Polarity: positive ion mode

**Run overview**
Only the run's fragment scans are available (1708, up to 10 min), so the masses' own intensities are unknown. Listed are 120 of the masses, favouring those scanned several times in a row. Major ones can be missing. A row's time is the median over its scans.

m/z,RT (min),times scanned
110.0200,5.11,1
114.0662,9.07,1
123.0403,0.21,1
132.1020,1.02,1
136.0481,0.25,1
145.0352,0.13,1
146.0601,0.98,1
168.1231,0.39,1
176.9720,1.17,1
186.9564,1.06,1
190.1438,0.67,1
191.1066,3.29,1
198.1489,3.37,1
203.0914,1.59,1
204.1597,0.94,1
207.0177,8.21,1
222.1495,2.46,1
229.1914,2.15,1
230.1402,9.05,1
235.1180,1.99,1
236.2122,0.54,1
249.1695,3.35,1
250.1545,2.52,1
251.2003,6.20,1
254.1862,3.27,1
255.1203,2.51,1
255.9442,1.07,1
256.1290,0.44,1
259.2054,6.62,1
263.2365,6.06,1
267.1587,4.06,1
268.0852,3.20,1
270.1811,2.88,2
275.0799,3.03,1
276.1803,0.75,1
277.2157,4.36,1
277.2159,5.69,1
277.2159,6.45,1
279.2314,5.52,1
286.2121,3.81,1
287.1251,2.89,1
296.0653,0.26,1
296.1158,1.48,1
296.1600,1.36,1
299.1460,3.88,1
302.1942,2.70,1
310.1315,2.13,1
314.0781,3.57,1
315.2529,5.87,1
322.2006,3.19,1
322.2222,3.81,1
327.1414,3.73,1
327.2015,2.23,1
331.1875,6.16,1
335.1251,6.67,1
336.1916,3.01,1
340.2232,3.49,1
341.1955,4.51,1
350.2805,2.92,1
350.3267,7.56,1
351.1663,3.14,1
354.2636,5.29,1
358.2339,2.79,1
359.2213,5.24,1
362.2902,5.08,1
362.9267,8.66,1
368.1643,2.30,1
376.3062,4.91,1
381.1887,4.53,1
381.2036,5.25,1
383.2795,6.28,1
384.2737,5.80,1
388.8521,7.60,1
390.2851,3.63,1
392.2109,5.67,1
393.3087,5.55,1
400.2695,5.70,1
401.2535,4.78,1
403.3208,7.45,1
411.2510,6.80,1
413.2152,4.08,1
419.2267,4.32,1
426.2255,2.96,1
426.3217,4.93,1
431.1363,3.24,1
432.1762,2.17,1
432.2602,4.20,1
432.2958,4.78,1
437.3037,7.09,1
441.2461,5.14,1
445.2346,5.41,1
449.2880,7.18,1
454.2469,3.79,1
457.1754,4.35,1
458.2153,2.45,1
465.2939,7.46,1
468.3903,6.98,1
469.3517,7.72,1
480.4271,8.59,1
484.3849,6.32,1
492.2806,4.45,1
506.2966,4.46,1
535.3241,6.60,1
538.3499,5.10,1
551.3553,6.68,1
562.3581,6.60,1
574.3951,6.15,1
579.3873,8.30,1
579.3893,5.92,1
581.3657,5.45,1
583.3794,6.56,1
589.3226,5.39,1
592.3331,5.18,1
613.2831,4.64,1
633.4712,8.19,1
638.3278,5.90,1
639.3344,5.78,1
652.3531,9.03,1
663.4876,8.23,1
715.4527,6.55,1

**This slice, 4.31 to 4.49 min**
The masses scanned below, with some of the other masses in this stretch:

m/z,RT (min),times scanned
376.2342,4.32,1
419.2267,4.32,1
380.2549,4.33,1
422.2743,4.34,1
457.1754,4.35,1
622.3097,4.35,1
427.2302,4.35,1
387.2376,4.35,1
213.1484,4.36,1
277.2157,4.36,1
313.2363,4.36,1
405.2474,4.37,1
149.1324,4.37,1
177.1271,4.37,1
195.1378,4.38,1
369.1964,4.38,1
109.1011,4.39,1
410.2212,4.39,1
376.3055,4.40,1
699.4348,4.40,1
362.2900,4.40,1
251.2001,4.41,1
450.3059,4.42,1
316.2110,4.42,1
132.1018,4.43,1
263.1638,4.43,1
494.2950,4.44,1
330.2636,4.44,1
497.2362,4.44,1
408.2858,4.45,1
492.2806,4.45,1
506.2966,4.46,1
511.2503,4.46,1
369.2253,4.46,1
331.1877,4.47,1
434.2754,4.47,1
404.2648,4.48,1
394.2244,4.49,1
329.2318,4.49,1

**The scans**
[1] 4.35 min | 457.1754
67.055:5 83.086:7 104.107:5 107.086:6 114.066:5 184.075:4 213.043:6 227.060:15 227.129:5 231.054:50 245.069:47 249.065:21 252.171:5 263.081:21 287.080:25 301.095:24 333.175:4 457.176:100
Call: Tentative formulas, best first: C19H29N4O7S+, score 0.11. Fragments with one fitting formula: 107.086 C8H11+, 104.107 C5H14NO+, 83.086 C6H11+, 67.055 C5H7+.

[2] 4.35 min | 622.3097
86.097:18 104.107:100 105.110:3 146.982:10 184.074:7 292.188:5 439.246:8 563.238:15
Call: Tentatively the lipid PC 22:5;O (C30H50NO9P, [M+Na]+). Confidence 0.63.
Peak formulas, by exact mass: 563.238 C27H41NaO9P+ | 292.188 C15H27NNaO3+ | 146.982 C2H5NaO4P+ | 104.107 C5H14NO+ | 86.097 C5H12N+

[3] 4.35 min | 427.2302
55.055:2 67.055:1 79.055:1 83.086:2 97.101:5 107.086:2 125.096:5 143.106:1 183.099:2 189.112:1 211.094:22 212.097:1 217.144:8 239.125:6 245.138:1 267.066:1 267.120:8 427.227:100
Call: Tentative formulas, best first: C20H36NaO8+, score 0.15. Fragments with one fitting formula: 107.086 C8H11+, 97.101 C7H13+, 83.086 C6H11+, 79.055 C6H7+, 67.055 C5H7+, 55.055 C4H7+.

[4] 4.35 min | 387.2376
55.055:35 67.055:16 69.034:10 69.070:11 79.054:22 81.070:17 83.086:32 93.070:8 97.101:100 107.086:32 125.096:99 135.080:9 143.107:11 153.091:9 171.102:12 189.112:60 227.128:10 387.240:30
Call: The ion is C20H35O7+. Confidence 1.00.
Peak formulas, by exact mass: 387.240 C20H35O7+ (precursor) | 227.128 C12H19O4+ | 189.112 C9H17O4+ | 171.102 C9H15O3+ | 153.091 C9H13O2+ | 143.107 C8H15O2+ | 135.080 C9H11O+ | 125.096 C8H13O+ | 107.086 C8H11+ | 97.101 C7H13+ | 93.070 C7H9+ | 83.086 C6H11+ | 81.070 C6H9+ | 79.054 C6H7+ | 69.070 C5H9+ | 69.034 C4H5O+ | 67.055 C5H7+ | 55.055 C4H7+

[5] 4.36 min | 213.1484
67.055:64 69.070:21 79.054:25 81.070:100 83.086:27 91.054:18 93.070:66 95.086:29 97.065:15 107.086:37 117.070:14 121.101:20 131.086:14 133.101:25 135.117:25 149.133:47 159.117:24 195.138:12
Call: The ion is C12H21O3+. Confidence 1.00.
Peak formulas, by exact mass: 195.138 C12H19O2+ | 159.117 C12H15+ | 149.133 C11H17+ | 135.117 C10H15+ | 133.101 C10H13+ | 131.086 C10H11+ | 121.101 C9H13+ | 117.070 C9H9+ | 107.086 C8H11+ | 97.065 C6H9O+ | 95.086 C7H11+ | 93.070 C7H9+ | 91.054 C7H7+ | 83.086 C6H11+ | 81.070 C6H9+ | 79.054 C6H7+ | 69.070 C5H9+ | 67.055 C5H7+

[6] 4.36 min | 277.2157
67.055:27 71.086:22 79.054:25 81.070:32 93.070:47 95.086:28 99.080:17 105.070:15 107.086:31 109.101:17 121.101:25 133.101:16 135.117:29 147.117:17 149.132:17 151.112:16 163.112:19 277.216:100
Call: The ion is C18H29O2+. Confidence 1.00.
Peak formulas, by exact mass: 277.216 C18H29O2+ (precursor) | 163.112 C11H15O+ | 151.112 C10H15O+ | 149.132 C11H17+ | 147.117 C11H15+ | 135.117 C10H15+ | 133.101 C10H13+ | 121.101 C9H13+ | 109.101 C8H13+ | 107.086 C8H11+ | 105.070 C8H9+ | 99.080 C6H11O+ | 95.086 C7H11+ | 93.070 C7H9+ | 81.070 C6H9+ | 79.054 C6H7+ | 71.086 C5H11+ | 67.055 C5H7+

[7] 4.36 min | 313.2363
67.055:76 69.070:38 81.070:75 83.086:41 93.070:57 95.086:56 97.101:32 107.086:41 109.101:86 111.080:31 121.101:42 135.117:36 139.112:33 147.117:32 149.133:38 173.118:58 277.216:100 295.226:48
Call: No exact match. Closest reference: FA 18:2;O3 ([M+H-H2O]+ 311.2217), shifted by +2.0157 (+H2). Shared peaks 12, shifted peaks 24. Ion formula C18H33O4+. Suggests two more hydrogens (a reduced form). Treat the relationship as a lead only.
Peak formulas, by exact mass: 295.226 C18H31O3+ | 277.216 C18H29O2+ | 149.133 C11H17+ | 147.117 C11H15+ | 139.112 C9H15O+ | 135.117 C10H15+ | 121.101 C9H13+ | 111.080 C7H11O+ | 109.101 C8H13+ | 107.086 C8H11+ | 97.101 C7H13+ | 95.086 C7H11+ | 93.070 C7H9+ | 83.086 C6H11+ | 81.070 C6H9+ | 69.070 C5H9+ | 67.055 C5H7+

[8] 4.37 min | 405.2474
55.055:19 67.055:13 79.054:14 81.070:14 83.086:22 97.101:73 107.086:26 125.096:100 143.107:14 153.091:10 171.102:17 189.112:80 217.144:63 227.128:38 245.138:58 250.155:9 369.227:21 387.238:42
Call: Best ion formula, uncertain: C20H37O8+.
Peak formulas, by exact mass: 387.238 C20H35O7+ | 369.227 C20H33O6+ | 245.138 C12H21O5+ | 227.128 C12H19O4+ | 217.144 C11H21O4+ | 189.112 C9H17O4+ | 171.102 C9H15O3+ | 153.091 C9H13O2+ | 143.107 C8H15O2+ | 125.096 C8H13O+ | 107.086 C8H11+ | 97.101 C7H13+ | 83.086 C6H11+ | 81.070 C6H9+ | 79.054 C6H7+ | 67.055 C5H7+ | 55.055 C4H7+

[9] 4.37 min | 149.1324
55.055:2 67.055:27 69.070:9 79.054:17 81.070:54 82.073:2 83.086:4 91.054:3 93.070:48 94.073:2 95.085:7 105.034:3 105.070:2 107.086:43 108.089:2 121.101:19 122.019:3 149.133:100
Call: The ion is C11H17+. Confidence 1.00.
Peak formulas, by exact mass: 149.133 C11H17+ (precursor) | 121.101 C9H13+ | 107.086 C8H11+ | 105.070 C8H9+ | 95.085 C7H11+ | 93.070 C7H9+ | 91.054 C7H7+ | 83.086 C6H11+ | 81.070 C6H9+ | 79.054 C6H7+ | 69.070 C5H9+ | 67.055 C5H7+ | 55.055 C4H7+

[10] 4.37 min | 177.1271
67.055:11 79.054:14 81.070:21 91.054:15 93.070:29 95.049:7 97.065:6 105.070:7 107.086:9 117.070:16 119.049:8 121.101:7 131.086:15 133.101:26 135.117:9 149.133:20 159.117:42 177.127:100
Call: The ion is C12H17O+. Confidence 1.00.
Peak formulas, by exact mass: 177.127 C12H17O+ (precursor) | 159.117 C12H15+ | 149.133 C11H17+ | 135.117 C10H15+ | 133.101 C10H13+ | 131.086 C10H11+ | 121.101 C9H13+ | 119.049 C8H7O+ | 117.070 C9H9+ | 107.086 C8H11+ | 105.070 C8H9+ | 97.065 C6H9O+ | 95.049 C6H7O+ | 93.070 C7H9+ | 91.054 C7H7+ | 81.070 C6H9+ | 79.054 C6H7+ | 67.055 C5H7+

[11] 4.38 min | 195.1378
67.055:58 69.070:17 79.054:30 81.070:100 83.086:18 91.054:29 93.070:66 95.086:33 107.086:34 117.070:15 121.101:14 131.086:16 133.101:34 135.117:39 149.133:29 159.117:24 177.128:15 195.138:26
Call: The ion is C12H19O2+. Confidence 1.00.
Peak formulas, by exact mass: 195.138 C12H19O2+ (precursor) | 177.128 C12H17O+ | 159.117 C12H15+ | 149.133 C11H17+ | 135.117 C10H15+ | 133.101 C10H13+ | 131.086 C10H11+ | 121.101 C9H13+ | 117.070 C9H9+ | 107.086 C8H11+ | 95.086 C7H11+ | 93.070 C7H9+ | 91.054 C7H7+ | 83.086 C6H11+ | 81.070 C6H9+ | 79.054 C6H7+ | 69.070 C5H9+ | 67.055 C5H7+

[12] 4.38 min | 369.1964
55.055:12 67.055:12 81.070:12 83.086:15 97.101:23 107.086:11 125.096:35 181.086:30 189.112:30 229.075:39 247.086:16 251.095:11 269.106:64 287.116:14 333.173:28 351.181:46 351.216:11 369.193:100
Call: Fragments with one fitting formula: 107.086 C8H11+, 97.101 C7H13+, 83.086 C6H11+, 81.070 C6H9+, 67.055 C5H7+, 55.055 C4H7+.

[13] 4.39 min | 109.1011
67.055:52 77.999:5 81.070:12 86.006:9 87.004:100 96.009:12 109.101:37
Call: The ion is C8H13+. Possibly formed in the source. Much of the strong signal is not assigned to this ion.

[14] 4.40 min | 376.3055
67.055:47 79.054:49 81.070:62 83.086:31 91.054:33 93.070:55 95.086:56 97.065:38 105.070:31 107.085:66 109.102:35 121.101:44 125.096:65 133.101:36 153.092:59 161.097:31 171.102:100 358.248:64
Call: Tentative formulas, best first: C20H42NO5+, score 0.79. Top candidate: [M+NH4]+ of C20H38O5. Under C20H42NO5+: assigned product ions: 171.102 C9H15O3+, 161.097 C11H13O+, 153.092 C9H13O2+, 133.101 C10H13+, 125.096 C8H13O+, 121.101 C9H13+, 109.102 C8H13+, 107.085 C8H11+, 105.070 C8H9+, 97.065 C6H9O+, 95.086 C7H11+, 93.070 C7H9+, 91.054 C7H7+, 83.086 C6H11+, 81.070 C6H9+, 79.054 C6H7+, 67.055 C5H7+.

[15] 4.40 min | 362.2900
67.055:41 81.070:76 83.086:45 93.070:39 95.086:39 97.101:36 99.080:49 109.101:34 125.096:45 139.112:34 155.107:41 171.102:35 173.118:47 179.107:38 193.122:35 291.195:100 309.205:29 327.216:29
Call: Fragments with one fitting formula: 173.118 C9H17O3+, 155.107 C9H15O2+, 125.096 C8H13O+, 109.101 C8H13+, 97.101 C7H13+, 95.086 C7H11+, 93.070 C7H9+, 83.086 C6H11+, 81.070 C6H9+, 67.055 C5H7+.

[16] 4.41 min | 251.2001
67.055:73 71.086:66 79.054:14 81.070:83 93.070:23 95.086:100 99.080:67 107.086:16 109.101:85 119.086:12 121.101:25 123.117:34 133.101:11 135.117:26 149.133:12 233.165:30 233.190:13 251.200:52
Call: The ion is C16H27O2+. Confidence 1.00.
Peak formulas, by exact mass: 251.200 C16H27O2+ (precursor) | 233.190 C16H25O+ | 149.133 C11H17+ | 135.117 C10H15+ | 133.101 C10H13+ | 123.117 C9H15+ | 121.101 C9H13+ | 119.086 C9H11+ | 109.101 C8H13+ | 107.086 C8H11+ | 99.080 C6H11O+ | 95.086 C7H11+ | 93.070 C7H9+ | 81.070 C6H9+ | 79.054 C6H7+ | 71.086 C5H11+ | 67.055 C5H7+

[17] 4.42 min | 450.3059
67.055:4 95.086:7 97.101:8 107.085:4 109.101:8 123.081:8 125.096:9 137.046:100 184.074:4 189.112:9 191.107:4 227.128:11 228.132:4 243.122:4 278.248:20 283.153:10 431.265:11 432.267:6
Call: Best ion formula, uncertain: C22H44NO8+. Another ion of the same compound would help confirm this.

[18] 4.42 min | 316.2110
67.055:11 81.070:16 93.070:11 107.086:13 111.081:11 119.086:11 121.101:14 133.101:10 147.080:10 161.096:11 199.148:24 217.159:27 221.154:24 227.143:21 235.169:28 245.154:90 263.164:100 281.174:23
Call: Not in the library, but it fragments like a known compound (NC(CCCCCC(=O)O)CCCCC(=O)O) offset by +70.0419 = +C4H6O. 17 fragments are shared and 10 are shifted. Formula C16H29NO5, [M+H]+. The link is tentative.
Peak formulas, by exact mass: 281.174 C16H25O4+ | 263.164 C16H23O3+ | 245.154 C16H21O2+ | 235.169 C15H23O2+ | 227.143 C16H19O+ | 221.154 C14H21O2+ | 217.159 C15H21O+ | 161.096 C11H13O+ | 147.080 C10H11O+ | 133.101 C10H13+ | 121.101 C9H13+ | 119.086 C9H11+ | 107.086 C8H11+ | 93.070 C7H9+ | 81.070 C6H9+ | 67.055 C5H7+

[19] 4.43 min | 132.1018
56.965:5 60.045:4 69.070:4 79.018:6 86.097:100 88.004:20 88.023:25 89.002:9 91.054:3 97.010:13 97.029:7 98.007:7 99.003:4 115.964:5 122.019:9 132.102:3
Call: C6H14NO2+; most likely C6H13NO2 as [M+H]+. No structure assigned. Confidence 0.97.
Structure candidates for C6H13NO2 [M+H]+, most likely first: Leucine, CC(C)CC(N)C(=O)O, p=49% | Isoleucine, CCC(C)C(N)C(=O)O, p=8% | Norleucine, CCCCC(N)C(=O)O, p=3% | none of these, p=40%
Peak formulas, by exact mass: 132.102 C6H14NO2+ (precursor) | 86.097 C5H12N+ | 69.070 C5H9+

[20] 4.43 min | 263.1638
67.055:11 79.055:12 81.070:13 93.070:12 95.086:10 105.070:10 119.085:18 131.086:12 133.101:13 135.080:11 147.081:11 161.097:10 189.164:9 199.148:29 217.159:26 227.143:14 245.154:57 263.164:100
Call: The ion is C16H23O3+. Confidence 1.00.
Peak formulas, by exact mass: 263.164 C16H23O3+ (precursor) | 245.154 C16H21O2+ | 227.143 C16H19O+ | 217.159 C15H21O+ | 199.148 C15H19+ | 189.164 C14H21+ | 161.097 C11H13O+ | 147.081 C10H11O+ | 135.080 C9H11O+ | 133.101 C10H13+ | 131.086 C10H11+ | 119.085 C9H11+ | 105.070 C8H9+ | 95.086 C7H11+ | 93.070 C7H9+ | 81.070 C6H9+ | 79.055 C6H7+ | 67.055 C5H7+

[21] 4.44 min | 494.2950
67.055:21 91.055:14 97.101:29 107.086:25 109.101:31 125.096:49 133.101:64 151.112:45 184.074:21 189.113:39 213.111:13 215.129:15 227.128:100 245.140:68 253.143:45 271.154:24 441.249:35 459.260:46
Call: Best ion formula, uncertain: C23H44NO10+.
Peak formulas, by exact mass: 459.260 C23H39O9+ | 441.249 C23H37O8+ | 271.154 C14H23O5+ | 253.143 C14H21O4+ | 245.140 C12H21O5+ | 227.128 C12H19O4+ | 213.111 C11H17O4+ | 189.113 C9H17O4+ | 151.112 C10H15O+ | 133.101 C10H13+ | 125.096 C8H13O+ | 109.101 C8H13+ | 107.086 C8H11+ | 97.101 C7H13+ | 91.055 C7H7+ | 67.055 C5H7+

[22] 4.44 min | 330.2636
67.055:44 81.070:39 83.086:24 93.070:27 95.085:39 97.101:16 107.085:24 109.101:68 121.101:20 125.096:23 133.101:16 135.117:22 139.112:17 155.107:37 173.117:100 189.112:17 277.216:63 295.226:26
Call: The ion is C18H36NO4+. Confidence 1.00.
Peak formulas, by exact mass: 295.226 C18H31O3+ | 277.216 C18H29O2+ | 189.112 C9H17O4+ | 173.117 C9H17O3+ | 155.107 C9H15O2+ | 139.112 C9H15O+ | 135.117 C10H15+ | 133.101 C10H13+ | 125.096 C8H13O+ | 121.101 C9H13+ | 109.101 C8H13+ | 107.085 C8H11+ | 97.101 C7H13+ | 95.085 C7H11+ | 93.070 C7H9+ | 83.086 C6H11+ | 81.070 C6H9+ | 67.055 C5H7+

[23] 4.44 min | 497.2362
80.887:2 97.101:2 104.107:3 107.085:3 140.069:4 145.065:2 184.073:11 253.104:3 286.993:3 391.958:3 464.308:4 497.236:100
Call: Fragments with one fitting formula: 107.085 C8H11+, 104.107 C5H14NO+, 97.101 C7H13+.

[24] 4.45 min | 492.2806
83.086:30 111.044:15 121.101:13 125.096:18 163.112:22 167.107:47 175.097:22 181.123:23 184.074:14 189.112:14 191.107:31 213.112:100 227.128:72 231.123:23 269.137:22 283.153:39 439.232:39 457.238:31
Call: Best ion formula, uncertain: C23H42NO10+.
Peak formulas, by exact mass: 439.232 C23H35O8+ | 283.153 C15H23O5+ | 231.123 C11H19O5+ | 227.128 C12H19O4+ | 213.112 C11H17O4+ | 191.107 C12H15O2+ | 189.112 C9H17O4+ | 181.123 C11H17O2+ | 175.097 C8H15O4+ | 167.107 C10H15O2+ | 163.112 C11H15O+ | 125.096 C8H13O+ | 121.101 C9H13+ | 111.044 C6H7O2+ | 83.086 C6H11+

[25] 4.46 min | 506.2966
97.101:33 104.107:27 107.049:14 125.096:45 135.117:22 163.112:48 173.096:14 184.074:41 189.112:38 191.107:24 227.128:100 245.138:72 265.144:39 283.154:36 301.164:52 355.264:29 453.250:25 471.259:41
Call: Tentative formulas, best first: C24H44NO10+, score 0.72. Under C24H44NO10+: assigned product ions: 471.259 C24H39O9+, 453.250 C24H37O8+, 301.164 C15H25O6+, 283.154 C15H23O5+, 265.144 C15H21O4+, 245.138 C12H21O5+, 227.128 C12H19O4+, 191.107 C12H15O2+, 189.112 C9H17O4+, 173.096 C12H13O+, 163.112 C11H15O+, 135.117 C10H15+, 125.096 C8H13O+, 107.049 C7H7O+, 97.101 C7H13+. Precursor loses H2O + NH3 to 471.259.

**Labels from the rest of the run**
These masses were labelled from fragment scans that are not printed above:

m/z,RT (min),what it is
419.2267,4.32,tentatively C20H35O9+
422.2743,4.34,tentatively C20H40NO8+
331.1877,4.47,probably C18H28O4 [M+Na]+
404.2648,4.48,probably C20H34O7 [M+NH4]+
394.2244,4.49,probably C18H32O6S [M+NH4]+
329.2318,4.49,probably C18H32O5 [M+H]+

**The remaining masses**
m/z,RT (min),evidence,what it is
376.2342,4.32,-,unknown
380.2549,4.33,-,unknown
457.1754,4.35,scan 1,unknown
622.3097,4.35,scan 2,"tentatively PC 22:5;O, C30H50NO9P [M+Na]+"
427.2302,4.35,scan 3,unknown
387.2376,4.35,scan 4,C20H35O7+
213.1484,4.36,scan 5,C12H21O3+
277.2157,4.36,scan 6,C18H29O2+
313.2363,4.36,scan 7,C18H33O4+
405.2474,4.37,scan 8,tentatively C20H37O8+
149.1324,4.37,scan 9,C11H17+
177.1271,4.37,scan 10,C12H17O+
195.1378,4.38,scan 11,C12H19O2+
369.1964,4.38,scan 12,unknown
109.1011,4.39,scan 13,probably C8H13+ (the spectrum may be mixed)
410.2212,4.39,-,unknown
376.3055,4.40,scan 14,unknown
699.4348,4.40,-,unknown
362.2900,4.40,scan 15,unknown
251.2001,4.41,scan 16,C16H27O2+
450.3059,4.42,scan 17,tentatively C22H44NO8+
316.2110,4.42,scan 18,probably C16H29NO5 [M+H]+
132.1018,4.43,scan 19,probably C6H13NO2 [M+H]+
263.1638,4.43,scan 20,C16H23O3+
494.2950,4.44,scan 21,tentatively C23H44NO10+
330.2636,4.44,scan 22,C18H36NO4+
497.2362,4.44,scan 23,unknown
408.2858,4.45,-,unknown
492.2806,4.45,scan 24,tentatively C23H42NO10+
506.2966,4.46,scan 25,unknown
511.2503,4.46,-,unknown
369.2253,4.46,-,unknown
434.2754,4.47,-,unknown